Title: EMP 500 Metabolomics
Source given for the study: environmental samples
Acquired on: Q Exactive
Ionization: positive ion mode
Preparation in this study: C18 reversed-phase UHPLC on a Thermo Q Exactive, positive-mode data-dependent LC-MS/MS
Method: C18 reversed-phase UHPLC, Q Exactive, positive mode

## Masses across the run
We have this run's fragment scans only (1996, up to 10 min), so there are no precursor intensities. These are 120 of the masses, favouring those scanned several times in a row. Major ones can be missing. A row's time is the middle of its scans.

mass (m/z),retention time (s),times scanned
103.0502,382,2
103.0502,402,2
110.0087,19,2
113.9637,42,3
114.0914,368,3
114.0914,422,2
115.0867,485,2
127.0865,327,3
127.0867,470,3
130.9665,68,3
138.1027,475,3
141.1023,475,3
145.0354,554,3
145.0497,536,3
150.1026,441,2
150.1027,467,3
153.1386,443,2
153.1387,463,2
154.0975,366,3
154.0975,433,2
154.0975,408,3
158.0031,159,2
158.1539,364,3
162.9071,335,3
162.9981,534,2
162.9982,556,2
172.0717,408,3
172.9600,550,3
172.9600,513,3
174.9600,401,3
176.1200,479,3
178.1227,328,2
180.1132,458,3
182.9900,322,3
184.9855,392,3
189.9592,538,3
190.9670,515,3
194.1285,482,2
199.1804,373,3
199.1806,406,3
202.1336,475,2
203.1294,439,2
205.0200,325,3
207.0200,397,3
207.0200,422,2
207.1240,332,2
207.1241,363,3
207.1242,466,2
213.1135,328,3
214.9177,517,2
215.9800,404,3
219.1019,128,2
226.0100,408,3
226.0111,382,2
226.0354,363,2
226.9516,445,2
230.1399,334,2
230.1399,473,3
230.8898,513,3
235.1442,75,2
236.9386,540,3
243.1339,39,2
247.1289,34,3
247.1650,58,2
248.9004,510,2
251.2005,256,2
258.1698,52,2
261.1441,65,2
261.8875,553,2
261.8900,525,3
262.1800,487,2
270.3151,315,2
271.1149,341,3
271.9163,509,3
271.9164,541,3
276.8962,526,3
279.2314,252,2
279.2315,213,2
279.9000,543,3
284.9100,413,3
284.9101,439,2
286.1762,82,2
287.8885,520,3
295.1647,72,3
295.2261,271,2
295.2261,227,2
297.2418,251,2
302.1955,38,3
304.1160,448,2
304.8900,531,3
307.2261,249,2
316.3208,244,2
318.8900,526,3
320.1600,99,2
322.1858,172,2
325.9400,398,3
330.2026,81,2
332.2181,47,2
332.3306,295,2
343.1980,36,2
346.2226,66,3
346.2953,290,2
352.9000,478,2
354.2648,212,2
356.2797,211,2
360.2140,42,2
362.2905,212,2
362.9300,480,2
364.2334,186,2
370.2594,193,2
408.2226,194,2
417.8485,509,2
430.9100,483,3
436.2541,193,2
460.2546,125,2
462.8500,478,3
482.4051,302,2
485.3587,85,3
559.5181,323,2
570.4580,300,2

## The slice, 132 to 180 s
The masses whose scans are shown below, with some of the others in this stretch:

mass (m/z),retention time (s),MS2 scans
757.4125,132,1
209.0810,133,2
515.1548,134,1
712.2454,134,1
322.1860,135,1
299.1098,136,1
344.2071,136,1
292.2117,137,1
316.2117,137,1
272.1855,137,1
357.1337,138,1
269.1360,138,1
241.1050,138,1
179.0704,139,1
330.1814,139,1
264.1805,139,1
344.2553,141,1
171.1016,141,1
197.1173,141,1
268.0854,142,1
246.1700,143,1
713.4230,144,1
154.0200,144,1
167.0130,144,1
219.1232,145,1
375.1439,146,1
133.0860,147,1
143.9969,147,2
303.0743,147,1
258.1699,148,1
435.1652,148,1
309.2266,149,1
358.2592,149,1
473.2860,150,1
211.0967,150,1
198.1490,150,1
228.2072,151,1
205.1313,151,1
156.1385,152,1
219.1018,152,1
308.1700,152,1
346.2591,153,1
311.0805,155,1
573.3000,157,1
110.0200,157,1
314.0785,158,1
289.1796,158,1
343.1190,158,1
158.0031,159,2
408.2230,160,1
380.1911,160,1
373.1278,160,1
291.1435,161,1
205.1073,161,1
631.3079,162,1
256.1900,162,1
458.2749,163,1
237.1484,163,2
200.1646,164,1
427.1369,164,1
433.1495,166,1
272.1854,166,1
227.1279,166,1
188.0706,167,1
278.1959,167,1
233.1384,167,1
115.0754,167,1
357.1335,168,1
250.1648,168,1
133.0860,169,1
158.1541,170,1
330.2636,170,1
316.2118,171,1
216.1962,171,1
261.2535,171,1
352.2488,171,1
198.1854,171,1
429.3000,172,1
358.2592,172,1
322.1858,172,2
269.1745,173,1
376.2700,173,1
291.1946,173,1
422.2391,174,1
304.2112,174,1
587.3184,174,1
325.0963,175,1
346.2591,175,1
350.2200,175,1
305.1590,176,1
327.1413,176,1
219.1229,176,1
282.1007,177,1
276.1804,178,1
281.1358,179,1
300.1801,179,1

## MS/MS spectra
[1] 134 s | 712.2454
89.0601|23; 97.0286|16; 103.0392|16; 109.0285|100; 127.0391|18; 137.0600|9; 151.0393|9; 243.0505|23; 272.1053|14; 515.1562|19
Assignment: Ion formula probably C32H42NO17+. Confidence 0.58.
Ranked candidates for C32H38O17 [M+NH4]+: COc1cc(C2C3C(=O)OCC4OC(CO)(OC5OC(CO)C(O)C(O)C5O)C(OC(=O)C3C2c2ccc(O)c(OC)c2)C4O)ccc1O: 0.34; Sucrose 1',4'-(4,4'-dihydroxy-3,3'-dimethoxy-b-truxinate), COc1cc(C2C3C(=O)OCC4(OC5OC(CO)C(O)C(O)C5O)OC(CO)C(OC(=O)C3C2c2ccc(O)c(OC)c2)C4O)ccc1O: 0.07; not listed: 0.59
Annotated peaks: 89.0601 C4H9O2+; 97.0286 C5H5O2+; 103.0392 C4H7O3+; 109.0285 C6H5O2+; 127.0391 C6H7O3+; 137.0600 C8H9O2+; 151.0393 C8H7O3+; 243.0505 C10H11O7+; 272.1053 C16H16O4+•; 515.1562 C26H27O11+

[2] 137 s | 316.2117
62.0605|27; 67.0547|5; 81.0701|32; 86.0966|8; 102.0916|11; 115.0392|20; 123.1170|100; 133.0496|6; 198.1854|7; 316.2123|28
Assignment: Likely formula C16H29NO5 ([M+H]+, ion C16H30NO5+). Confidence 0.88. Class: Fatty Acyls.
Ranked candidates for C16H29NO5 [M+H]+: COC(=O)CCC(=O)OC1CC(C)(C)N(CCO)C(C)(C)C1 (in silico): 0.16; COC(=O)CCC(=O)OCCN1C(C)(C)CC(O)CC1(C)C: 0.06; not listed: 0.78
Annotated peaks: 62.0605 C2H8NO+; 67.0547 C5H7+; 81.0701 C6H9+; 86.0966 C5H12N+; 102.0916 C5H12NO+; 115.0392 C5H7O3+; 123.1170 C9H15+; 133.0496 C5H9O4+; 198.1854 C12H24NO+; 316.2123 C16H30NO5+ precursor

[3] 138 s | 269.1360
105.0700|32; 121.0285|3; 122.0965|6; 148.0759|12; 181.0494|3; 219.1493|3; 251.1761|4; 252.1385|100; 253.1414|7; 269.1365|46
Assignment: Ion formula probably C12H22NaO5+. Another ion of the same compound would help confirm this. Some main peaks are unassigned, so the spectrum may be mixed.

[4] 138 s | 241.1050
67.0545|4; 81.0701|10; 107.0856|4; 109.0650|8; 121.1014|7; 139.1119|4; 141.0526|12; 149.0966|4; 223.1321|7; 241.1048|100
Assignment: By mass alone: 81.0701 C6H9+, 67.0545 C5H7+. Formula: undetermined. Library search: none.

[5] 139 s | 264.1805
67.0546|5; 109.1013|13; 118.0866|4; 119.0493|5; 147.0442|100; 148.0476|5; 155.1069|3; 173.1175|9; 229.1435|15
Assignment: Composition C12H26NO5+; not identified further. This scan alone may not settle the call. Some main peaks are unassigned, so the spectrum may be mixed.

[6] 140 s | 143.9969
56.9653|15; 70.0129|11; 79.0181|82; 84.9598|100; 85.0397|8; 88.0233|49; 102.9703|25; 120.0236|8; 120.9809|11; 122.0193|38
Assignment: By mass alone: 79.0181 C5H3O+. Formula: undetermined. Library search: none.

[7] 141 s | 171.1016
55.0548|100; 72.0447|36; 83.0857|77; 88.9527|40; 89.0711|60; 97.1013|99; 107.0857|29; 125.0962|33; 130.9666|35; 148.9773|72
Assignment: Composition C9H15O3+; not identified further. This scan alone may not settle the call. Confidence 0.97.
Annotated peaks: 55.0548 C4H7+; 83.0857 C6H11+; 97.1013 C7H13+; 107.0857 C8H11+; 125.0962 C8H13O+

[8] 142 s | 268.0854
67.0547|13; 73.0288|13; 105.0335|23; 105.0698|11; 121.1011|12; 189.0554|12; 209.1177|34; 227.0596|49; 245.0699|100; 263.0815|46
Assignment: By mass alone: 121.1011 C9H13+, 105.0698 C8H9+, 73.0288 C3H5O2+, 67.0547 C5H7+. Formula: undetermined. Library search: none.

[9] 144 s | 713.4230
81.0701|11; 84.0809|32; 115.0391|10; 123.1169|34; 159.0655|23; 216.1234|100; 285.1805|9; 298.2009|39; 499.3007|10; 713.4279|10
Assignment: Ion formula probably C36H61N2O12+. Confidence 0.67.
Annotated peaks: 81.0701 C6H9+; 84.0809 C5H10N+; 115.0391 C5H7O3+; 123.1169 C9H15+; 159.0655 C7H11O4+; 216.1234 C10H18NO4+; 285.1805 C14H25N2O4+; 298.2009 C16H28NO4+; 499.3007 C25H43N2O8+; 713.4279 C36H61N2O12+ precursor

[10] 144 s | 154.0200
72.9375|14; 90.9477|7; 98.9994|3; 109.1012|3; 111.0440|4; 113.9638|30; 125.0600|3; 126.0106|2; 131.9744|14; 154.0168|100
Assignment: Reads as inorganic or metal-containing ion. Confidence 0.80.

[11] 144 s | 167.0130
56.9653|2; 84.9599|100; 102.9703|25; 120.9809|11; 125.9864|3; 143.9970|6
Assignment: Reads as inorganic or metal-containing ion. Confidence 0.80.

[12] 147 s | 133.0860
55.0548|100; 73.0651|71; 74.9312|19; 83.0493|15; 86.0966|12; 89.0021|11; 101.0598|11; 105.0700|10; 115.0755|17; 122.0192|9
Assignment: Precursor loses H2O to 115.0755, CH4O to 101.0598, C2H4O2 to 73.0651. By mass alone: 73.0651 C4H9O+, 55.0548 C4H7+. Formula: undetermined. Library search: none.

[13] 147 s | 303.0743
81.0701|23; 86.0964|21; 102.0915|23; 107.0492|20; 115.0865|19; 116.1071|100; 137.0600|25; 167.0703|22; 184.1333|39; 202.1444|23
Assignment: By mass alone: 115.0865 C5H11N2O+, 86.0964 C5H12N+, 81.0701 C6H9+. Formula: undetermined. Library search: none.

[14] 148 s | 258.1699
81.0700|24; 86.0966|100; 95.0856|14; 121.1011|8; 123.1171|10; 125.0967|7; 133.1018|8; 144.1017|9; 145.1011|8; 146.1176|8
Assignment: Likely formula C13H23NO4 ([M+H]+, ion C13H24NO4+). Confidence 0.85. Class: Carboxylic acids and derivatives.
Annotated peaks: 81.0700 C6H9+; 86.0966 C5H12N+; 95.0856 C7H11+; 121.1011 C9H13+; 123.1171 C9H15+; 125.0967 C8H13O+; 133.1018 C10H13+; 144.1017 C7H14NO2+; 145.1011 C11H13+; 146.1176 C7H16NO2+

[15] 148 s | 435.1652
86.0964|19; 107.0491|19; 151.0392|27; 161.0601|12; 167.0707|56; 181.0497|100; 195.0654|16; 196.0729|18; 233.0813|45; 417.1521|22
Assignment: By mass alone: 86.0964 C5H12N+. Ranked ion formulas (unconfirmed): C23H23N4O5+ 0.19. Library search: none.

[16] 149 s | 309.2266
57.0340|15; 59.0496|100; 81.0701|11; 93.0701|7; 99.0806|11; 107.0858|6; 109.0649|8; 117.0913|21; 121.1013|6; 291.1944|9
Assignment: Likely formula C15H32O6 ([M+H]+, ion C15H33O6+). Confidence 0.84. Class: Organooxygen compounds. This scan alone may not settle the call.
Ranked candidates for C15H32O6 [M+H]+: PPG (5), CC(O)COC(C)COC(C)COC(C)COC(C)CO: 0.27; CC(O)COCC(C)OC(C)COCC(C)OC(C)CO: 0.04; CC(O)COC(C)COCC(C)OCC(C)OCC(C)O: 0.03; not listed: 0.66
Annotated peaks: 57.0340 C3H5O+; 59.0496 C3H7O+; 81.0701 C6H9+; 93.0701 C7H9+; 99.0806 C6H11O+; 107.0858 C8H11+; 109.0649 C7H9O+; 117.0913 C6H13O2+; 121.1013 C9H13+

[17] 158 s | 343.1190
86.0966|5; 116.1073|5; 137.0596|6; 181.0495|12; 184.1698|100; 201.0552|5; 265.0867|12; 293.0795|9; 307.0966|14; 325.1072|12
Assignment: Ion formula probably C19H19O6+. This scan alone may not settle the call. Some main peaks are unassigned, so the spectrum may be mixed.

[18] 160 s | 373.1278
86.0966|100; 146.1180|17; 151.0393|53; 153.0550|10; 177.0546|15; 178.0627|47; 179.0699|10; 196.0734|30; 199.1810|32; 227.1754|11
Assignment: By mass alone: 153.0550 C8H9O3+, 146.1180 C7H16NO2+, 86.0966 C5H12N+. Formula: undetermined. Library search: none.

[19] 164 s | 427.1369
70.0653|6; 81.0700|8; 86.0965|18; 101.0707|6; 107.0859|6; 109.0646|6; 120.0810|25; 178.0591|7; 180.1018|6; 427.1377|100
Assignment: By mass alone: 120.0810 C8H10N+, 107.0859 C8H11+, 101.0707 C4H9N2O+, 86.0965 C5H12N+, 81.0700 C6H9+, 70.0653 C4H8N+. Ranked ion formulas (unconfirmed): C18H23N2O10+ 0.09. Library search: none.

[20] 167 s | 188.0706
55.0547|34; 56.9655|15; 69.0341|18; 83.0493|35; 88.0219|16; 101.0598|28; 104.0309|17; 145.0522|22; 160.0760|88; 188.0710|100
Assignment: Composition C11H10NO2+; not identified further. Confidence 0.99.
Annotated peaks: 69.0341 C4H5O+; 83.0493 C5H7O+; 145.0522 C9H7NO+•; 160.0760 C10H10NO+; 188.0710 C11H10NO2+ precursor

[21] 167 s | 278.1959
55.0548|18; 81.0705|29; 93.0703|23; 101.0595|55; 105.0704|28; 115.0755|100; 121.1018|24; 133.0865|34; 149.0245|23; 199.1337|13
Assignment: Ion formula probably C13H28NO5+. Another ion of the same compound would help confirm this. Confidence 0.68.
Annotated peaks: 55.0548 C4H7+; 81.0705 C6H9+; 93.0703 C7H9+; 101.0595 C5H9O2+; 105.0704 C8H9+; 115.0755 C6H11O2+; 121.1018 C9H13+; 133.0865 C6H13O3+; 199.1337 C11H19O3+

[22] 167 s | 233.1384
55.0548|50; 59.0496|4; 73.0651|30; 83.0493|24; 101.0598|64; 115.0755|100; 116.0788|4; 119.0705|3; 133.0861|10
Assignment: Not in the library, but it fragments like Ethylene glycol diglycidyl ether (C(COCC1CO1)OCC1CO1) offset by +58.0419 = +C3H6O. That gives C11H20O5 ([M+H]+). The formula is firmer than the structure.
Annotated peaks: 55.0548 C4H7+; 59.0496 C3H7O+; 73.0651 C4H9O+; 83.0493 C5H7O+; 101.0598 C5H9O2+; 115.0755 C6H11O2+; 119.0705 C5H11O3+; 133.0861 C6H13O3+

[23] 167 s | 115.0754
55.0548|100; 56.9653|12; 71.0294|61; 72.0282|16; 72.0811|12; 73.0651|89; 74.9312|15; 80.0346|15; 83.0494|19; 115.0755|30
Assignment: Likely formula C6H10O2 ([M+H]+, ion C6H11O2+). Confidence 0.80.
Annotated peaks: 55.0548 C4H7+; 73.0651 C4H9O+; 83.0494 C5H7O+; 115.0755 C6H11O2+ precursor

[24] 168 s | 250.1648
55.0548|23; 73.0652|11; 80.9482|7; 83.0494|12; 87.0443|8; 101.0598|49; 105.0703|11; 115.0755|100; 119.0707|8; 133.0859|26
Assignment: Appears at about the same time as scan 22, and together they fit one molecule, C11H20O5, as [M+H]+ there and [M+NH4]+ here. The ion is then C11H24NO5+.
Annotated peaks: 55.0548 C4H7+; 73.0652 C4H9O+; 83.0494 C5H7O+; 87.0443 C4H7O2+; 101.0598 C5H9O2+; 105.0703 C8H9+; 115.0755 C6H11O2+; 119.0707 C5H11O3+; 133.0859 C6H13O3+

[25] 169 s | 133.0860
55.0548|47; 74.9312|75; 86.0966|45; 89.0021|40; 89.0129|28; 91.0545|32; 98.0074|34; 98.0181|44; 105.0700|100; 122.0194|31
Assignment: By mass alone: 55.0548 C4H7+. Formula: undetermined. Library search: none.

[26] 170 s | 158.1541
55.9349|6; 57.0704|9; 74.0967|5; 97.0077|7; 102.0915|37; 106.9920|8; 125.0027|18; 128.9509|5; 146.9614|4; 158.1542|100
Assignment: Likely formula C9H19NO ([M+H]+, ion C9H20NO+).

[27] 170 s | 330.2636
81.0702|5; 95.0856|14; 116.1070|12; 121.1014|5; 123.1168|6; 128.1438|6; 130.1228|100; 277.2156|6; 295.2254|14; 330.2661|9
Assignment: Composition C18H36NO4+; not identified further. Confidence 0.99.
Annotated peaks: 81.0702 C6H9+; 95.0856 C7H11+; 116.1070 C6H14NO+; 121.1014 C9H13+; 123.1168 C9H15+; 128.1438 C8H18N+; 130.1228 C7H16NO+; 277.2156 C18H29O2+; 295.2254 C18H31O3+; 330.2661 C18H36NO4+ precursor

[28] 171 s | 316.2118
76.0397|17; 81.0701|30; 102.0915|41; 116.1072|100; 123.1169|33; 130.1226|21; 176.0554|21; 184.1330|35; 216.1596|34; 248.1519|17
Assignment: Composition C16H30NO5+; not identified further. Confidence 0.99.
Annotated peaks: 76.0397 C2H6NO2+; 81.0701 C6H9+; 102.0915 C5H12NO+; 116.1072 C6H14NO+; 123.1169 C9H15+; 130.1226 C7H16NO+; 176.0554 C6H10NO5+; 184.1330 C10H18NO2+; 216.1596 C11H22NO3+

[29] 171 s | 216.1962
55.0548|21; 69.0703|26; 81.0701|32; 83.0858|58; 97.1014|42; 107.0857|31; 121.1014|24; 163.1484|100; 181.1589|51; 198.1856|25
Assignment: Composition C12H26NO2+; not identified further. Confidence 1.00. Class: Fatty Acyls.
Annotated peaks: 55.0548 C4H7+; 69.0703 C5H9+; 81.0701 C6H9+; 83.0858 C6H11+; 97.1014 C7H13+; 107.0857 C8H11+; 121.1014 C9H13+; 163.1484 C12H19+; 181.1589 C12H21O+; 198.1856 C12H24NO+

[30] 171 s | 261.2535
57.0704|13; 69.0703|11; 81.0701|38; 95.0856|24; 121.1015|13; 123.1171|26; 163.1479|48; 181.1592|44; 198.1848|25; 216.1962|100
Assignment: Ion formula probably C14H33N2O2+. Confidence 0.53.
Annotated peaks: 57.0704 C4H9+; 69.0703 C5H9+; 81.0701 C6H9+; 95.0856 C7H11+; 121.1015 C9H13+; 123.1171 C9H15+; 198.1848 C12H24NO+; 216.1962 C12H26NO2+

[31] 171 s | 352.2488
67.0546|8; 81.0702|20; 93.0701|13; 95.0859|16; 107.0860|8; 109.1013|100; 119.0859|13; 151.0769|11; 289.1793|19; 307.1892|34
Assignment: Likely formula C20H30O4 ([M+NH4]+, ion C20H34NO4+). Confidence 0.93.
Annotated peaks: 67.0546 C5H7+; 81.0702 C6H9+; 93.0701 C7H9+; 95.0859 C7H11+; 107.0860 C8H11+; 109.1013 C8H13+; 119.0859 C9H11+; 289.1793 C18H25O3+; 307.1892 C18H27O4+

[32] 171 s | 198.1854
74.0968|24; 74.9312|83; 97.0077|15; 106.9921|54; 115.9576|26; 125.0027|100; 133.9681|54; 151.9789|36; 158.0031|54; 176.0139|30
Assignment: Composition C12H24NO+; not identified further. This scan alone may not settle the call. Some main peaks are unassigned, so the spectrum may be mixed.

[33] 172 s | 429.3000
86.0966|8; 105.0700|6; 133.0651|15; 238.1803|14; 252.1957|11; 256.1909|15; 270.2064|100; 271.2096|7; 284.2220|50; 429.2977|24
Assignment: Ion formula probably C27H41O4+. This scan alone may not settle the call. Some main peaks are unassigned, so the spectrum may be mixed.

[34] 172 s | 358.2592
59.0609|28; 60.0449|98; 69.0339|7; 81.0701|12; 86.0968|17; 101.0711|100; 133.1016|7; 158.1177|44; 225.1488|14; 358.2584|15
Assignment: Ion formula probably C19H36NO5+. This scan alone may not settle the call. Confidence 0.78.
Annotated peaks: 60.0449 C2H6NO+; 69.0339 C4H5O+; 81.0701 C6H9+; 86.0968 C5H12N+; 133.1016 C10H13+; 158.1177 C8H16NO2+; 225.1488 C13H21O3+; 358.2584 C19H36NO5+ precursor

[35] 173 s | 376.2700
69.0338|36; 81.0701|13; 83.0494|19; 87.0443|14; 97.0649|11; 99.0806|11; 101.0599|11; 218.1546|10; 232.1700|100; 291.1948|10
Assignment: Likely formula C19H34O6 ([M+NH4]+, ion C19H38NO6+). This scan alone may not settle the call. Confidence 0.84.
Annotated peaks: 69.0338 C4H5O+; 81.0701 C6H9+; 83.0494 C5H7O+; 87.0443 C4H7O2+; 97.0649 C6H9O+; 99.0806 C6H11O+; 101.0599 C5H9O2+; 291.1948 C18H27O3+

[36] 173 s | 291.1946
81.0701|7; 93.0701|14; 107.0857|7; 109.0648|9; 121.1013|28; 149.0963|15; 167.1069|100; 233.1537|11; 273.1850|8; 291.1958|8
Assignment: Composition C18H27O3+; not identified further. Confidence 1.00.
Annotated peaks: 81.0701 C6H9+; 93.0701 C7H9+; 107.0857 C8H11+; 109.0648 C7H9O+; 121.1013 C9H13+; 149.0963 C10H13O+; 167.1069 C10H15O2+; 233.1537 C15H21O2+; 273.1850 C18H25O2+; 291.1958 C18H27O3+ precursor

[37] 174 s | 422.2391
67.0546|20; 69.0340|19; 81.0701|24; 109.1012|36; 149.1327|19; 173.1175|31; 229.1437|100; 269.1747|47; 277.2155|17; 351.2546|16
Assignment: Likely formula C19H32O9 ([M+NH4]+, ion C19H36NO9+). This scan alone may not settle the call. Confidence 0.90.
Annotated peaks: 67.0546 C5H7+; 69.0340 C4H5O+; 81.0701 C6H9+; 109.1012 C8H13+; 149.1327 C11H17+; 173.1175 C9H17O3+; 229.1437 C12H21O4+; 269.1747 C15H25O4+; 277.2155 C18H29O2+

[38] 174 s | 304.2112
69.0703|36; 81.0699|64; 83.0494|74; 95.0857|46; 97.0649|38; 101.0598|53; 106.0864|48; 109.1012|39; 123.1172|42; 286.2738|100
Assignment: Ion formula probably C15H30NO5+. This scan alone may not settle the call. Confidence 0.85.
Annotated peaks: 69.0703 C5H9+; 81.0699 C6H9+; 83.0494 C5H7O+; 95.0857 C7H11+; 97.0649 C6H9O+; 101.0598 C5H9O2+; 109.1012 C8H13+; 123.1172 C9H15+

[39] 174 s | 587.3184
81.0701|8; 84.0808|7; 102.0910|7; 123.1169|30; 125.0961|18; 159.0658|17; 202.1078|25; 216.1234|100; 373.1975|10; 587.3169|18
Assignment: By mass alone: 123.1169 C9H15+, 84.0808 C5H10N+, 81.0701 C6H9+. Ranked ion formulas (unconfirmed): C28H47N2O11+ 0.08. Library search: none.

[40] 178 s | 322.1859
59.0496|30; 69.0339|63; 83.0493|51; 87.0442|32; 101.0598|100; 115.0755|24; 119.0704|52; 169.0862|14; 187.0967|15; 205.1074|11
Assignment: Likely formula C14H24O7 ([M+NH4]+, ion C14H28NO7+). Confidence 1.00. Class: Carboxylic acids and derivatives.
Ranked candidates for C14H24O7 [M+NH4]+: COC(=O)CC(C)OC(=O)CC(C)OC(=O)CC(C)OC: 0.14; CCC(CC(=O)OC(C)CC(=O)OC)OC(=O)CC(C)O (in silico): 0.03; not listed: 0.83
Annotated peaks: 59.0496 C3H7O+; 69.0339 C4H5O+; 83.0493 C5H7O+; 87.0442 C4H7O2+; 101.0598 C5H9O2+; 115.0755 C6H11O2+; 119.0704 C5H11O3+; 169.0862 C9H13O3+; 187.0967 C9H15O4+; 205.1074 C9H17O5+

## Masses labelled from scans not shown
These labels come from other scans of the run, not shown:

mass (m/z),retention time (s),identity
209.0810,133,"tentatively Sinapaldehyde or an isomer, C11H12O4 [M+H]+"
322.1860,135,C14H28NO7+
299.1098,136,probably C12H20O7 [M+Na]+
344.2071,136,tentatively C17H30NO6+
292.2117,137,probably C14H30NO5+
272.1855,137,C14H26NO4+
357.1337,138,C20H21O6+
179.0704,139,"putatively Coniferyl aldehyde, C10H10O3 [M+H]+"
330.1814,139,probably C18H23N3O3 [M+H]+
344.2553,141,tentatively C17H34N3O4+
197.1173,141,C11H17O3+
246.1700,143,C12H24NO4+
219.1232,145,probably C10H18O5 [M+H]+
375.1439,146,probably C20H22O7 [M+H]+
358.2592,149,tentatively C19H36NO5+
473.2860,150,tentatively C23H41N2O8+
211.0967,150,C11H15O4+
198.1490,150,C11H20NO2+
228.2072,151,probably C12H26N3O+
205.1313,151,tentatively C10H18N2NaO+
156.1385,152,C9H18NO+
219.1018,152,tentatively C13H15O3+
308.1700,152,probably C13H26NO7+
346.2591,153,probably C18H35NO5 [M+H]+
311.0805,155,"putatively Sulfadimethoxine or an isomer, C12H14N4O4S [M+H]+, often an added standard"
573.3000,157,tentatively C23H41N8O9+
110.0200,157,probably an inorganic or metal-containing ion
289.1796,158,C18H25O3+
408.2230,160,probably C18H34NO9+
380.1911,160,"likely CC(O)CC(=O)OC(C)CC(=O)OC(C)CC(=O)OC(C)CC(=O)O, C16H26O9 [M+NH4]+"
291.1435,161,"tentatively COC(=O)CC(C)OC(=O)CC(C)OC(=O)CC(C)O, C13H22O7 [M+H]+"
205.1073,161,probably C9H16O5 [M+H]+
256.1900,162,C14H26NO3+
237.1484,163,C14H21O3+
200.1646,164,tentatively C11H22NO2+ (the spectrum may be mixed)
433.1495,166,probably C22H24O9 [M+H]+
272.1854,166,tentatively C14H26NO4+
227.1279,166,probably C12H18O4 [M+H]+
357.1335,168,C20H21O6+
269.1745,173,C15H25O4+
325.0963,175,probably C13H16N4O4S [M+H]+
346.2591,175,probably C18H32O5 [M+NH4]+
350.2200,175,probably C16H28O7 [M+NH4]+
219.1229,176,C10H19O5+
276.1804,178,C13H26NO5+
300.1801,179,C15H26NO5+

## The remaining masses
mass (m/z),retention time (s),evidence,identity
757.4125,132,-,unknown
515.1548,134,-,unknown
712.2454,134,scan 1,tentatively C32H42NO17+
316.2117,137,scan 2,probably C16H29NO5 [M+H]+
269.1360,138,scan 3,tentatively C12H22NaO5+ (the spectrum may be mixed)
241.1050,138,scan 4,unknown
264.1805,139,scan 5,probably C12H26NO5+ (the spectrum may be mixed)
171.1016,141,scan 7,probably C9H15O3+
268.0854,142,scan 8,unknown
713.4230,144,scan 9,tentatively C36H61N2O12+
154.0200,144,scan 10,probably an inorganic or metal-containing ion
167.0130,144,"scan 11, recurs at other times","probably an inorganic or metal-containing ion (perhaps background, or a peak's tail)"
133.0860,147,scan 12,unknown
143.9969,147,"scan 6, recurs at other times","unknown (perhaps background, or a peak's tail)"
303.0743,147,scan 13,unknown
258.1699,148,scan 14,probably C13H23NO4 [M+H]+
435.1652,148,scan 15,unknown
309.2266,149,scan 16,probably C15H32O6 [M+H]+
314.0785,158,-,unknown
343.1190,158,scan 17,tentatively C19H19O6+ (the spectrum may be mixed)
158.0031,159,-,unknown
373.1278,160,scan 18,unknown
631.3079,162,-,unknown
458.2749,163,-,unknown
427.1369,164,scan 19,unknown
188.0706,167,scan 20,C11H10NO2+
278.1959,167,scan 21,tentatively C13H28NO5+
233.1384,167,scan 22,probably C11H20O5 [M+H]+
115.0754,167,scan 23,probably C6H10O2 [M+H]+
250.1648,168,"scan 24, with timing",probably [M+NH4]+ of the molecule that gives 233.1384 (C11H20O5)
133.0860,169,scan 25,unknown
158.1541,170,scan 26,probably C9H19NO [M+H]+
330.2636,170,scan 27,C18H36NO4+
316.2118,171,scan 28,C16H30NO5+
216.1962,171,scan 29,C12H26NO2+
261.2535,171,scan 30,tentatively C14H33N2O2+
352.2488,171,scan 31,probably C20H30O4 [M+NH4]+
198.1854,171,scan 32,probably C12H24NO+ (the spectrum may be mixed)
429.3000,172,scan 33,tentatively C27H41O4+ (the spectrum may be mixed)
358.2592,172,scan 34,tentatively C19H36NO5+
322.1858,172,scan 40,probably C14H24O7 [M+NH4]+
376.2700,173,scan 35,probably C19H34O6 [M+NH4]+
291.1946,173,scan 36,C18H27O3+
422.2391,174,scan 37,probably C19H32O9 [M+NH4]+
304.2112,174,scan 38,tentatively C15H30NO5+
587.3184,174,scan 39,unknown
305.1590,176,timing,probably [M+H]+ of the molecule that gives 322.1858 (C14H24O7)
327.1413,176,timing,probably [M+Na]+ of the molecule that gives 322.1858 (C14H24O7)
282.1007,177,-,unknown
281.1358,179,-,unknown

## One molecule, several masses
- At 167 s, 2 masses probably come from one molecule, C11H20O5: 233.1384 [M+H]+ and 250.1648 [M+NH4]+.
- At 172 s, 3 masses probably come from one molecule, C14H24O7: 322.1858 [M+NH4]+, 305.1590 [M+H]+ and 327.1413 [M+Na]+.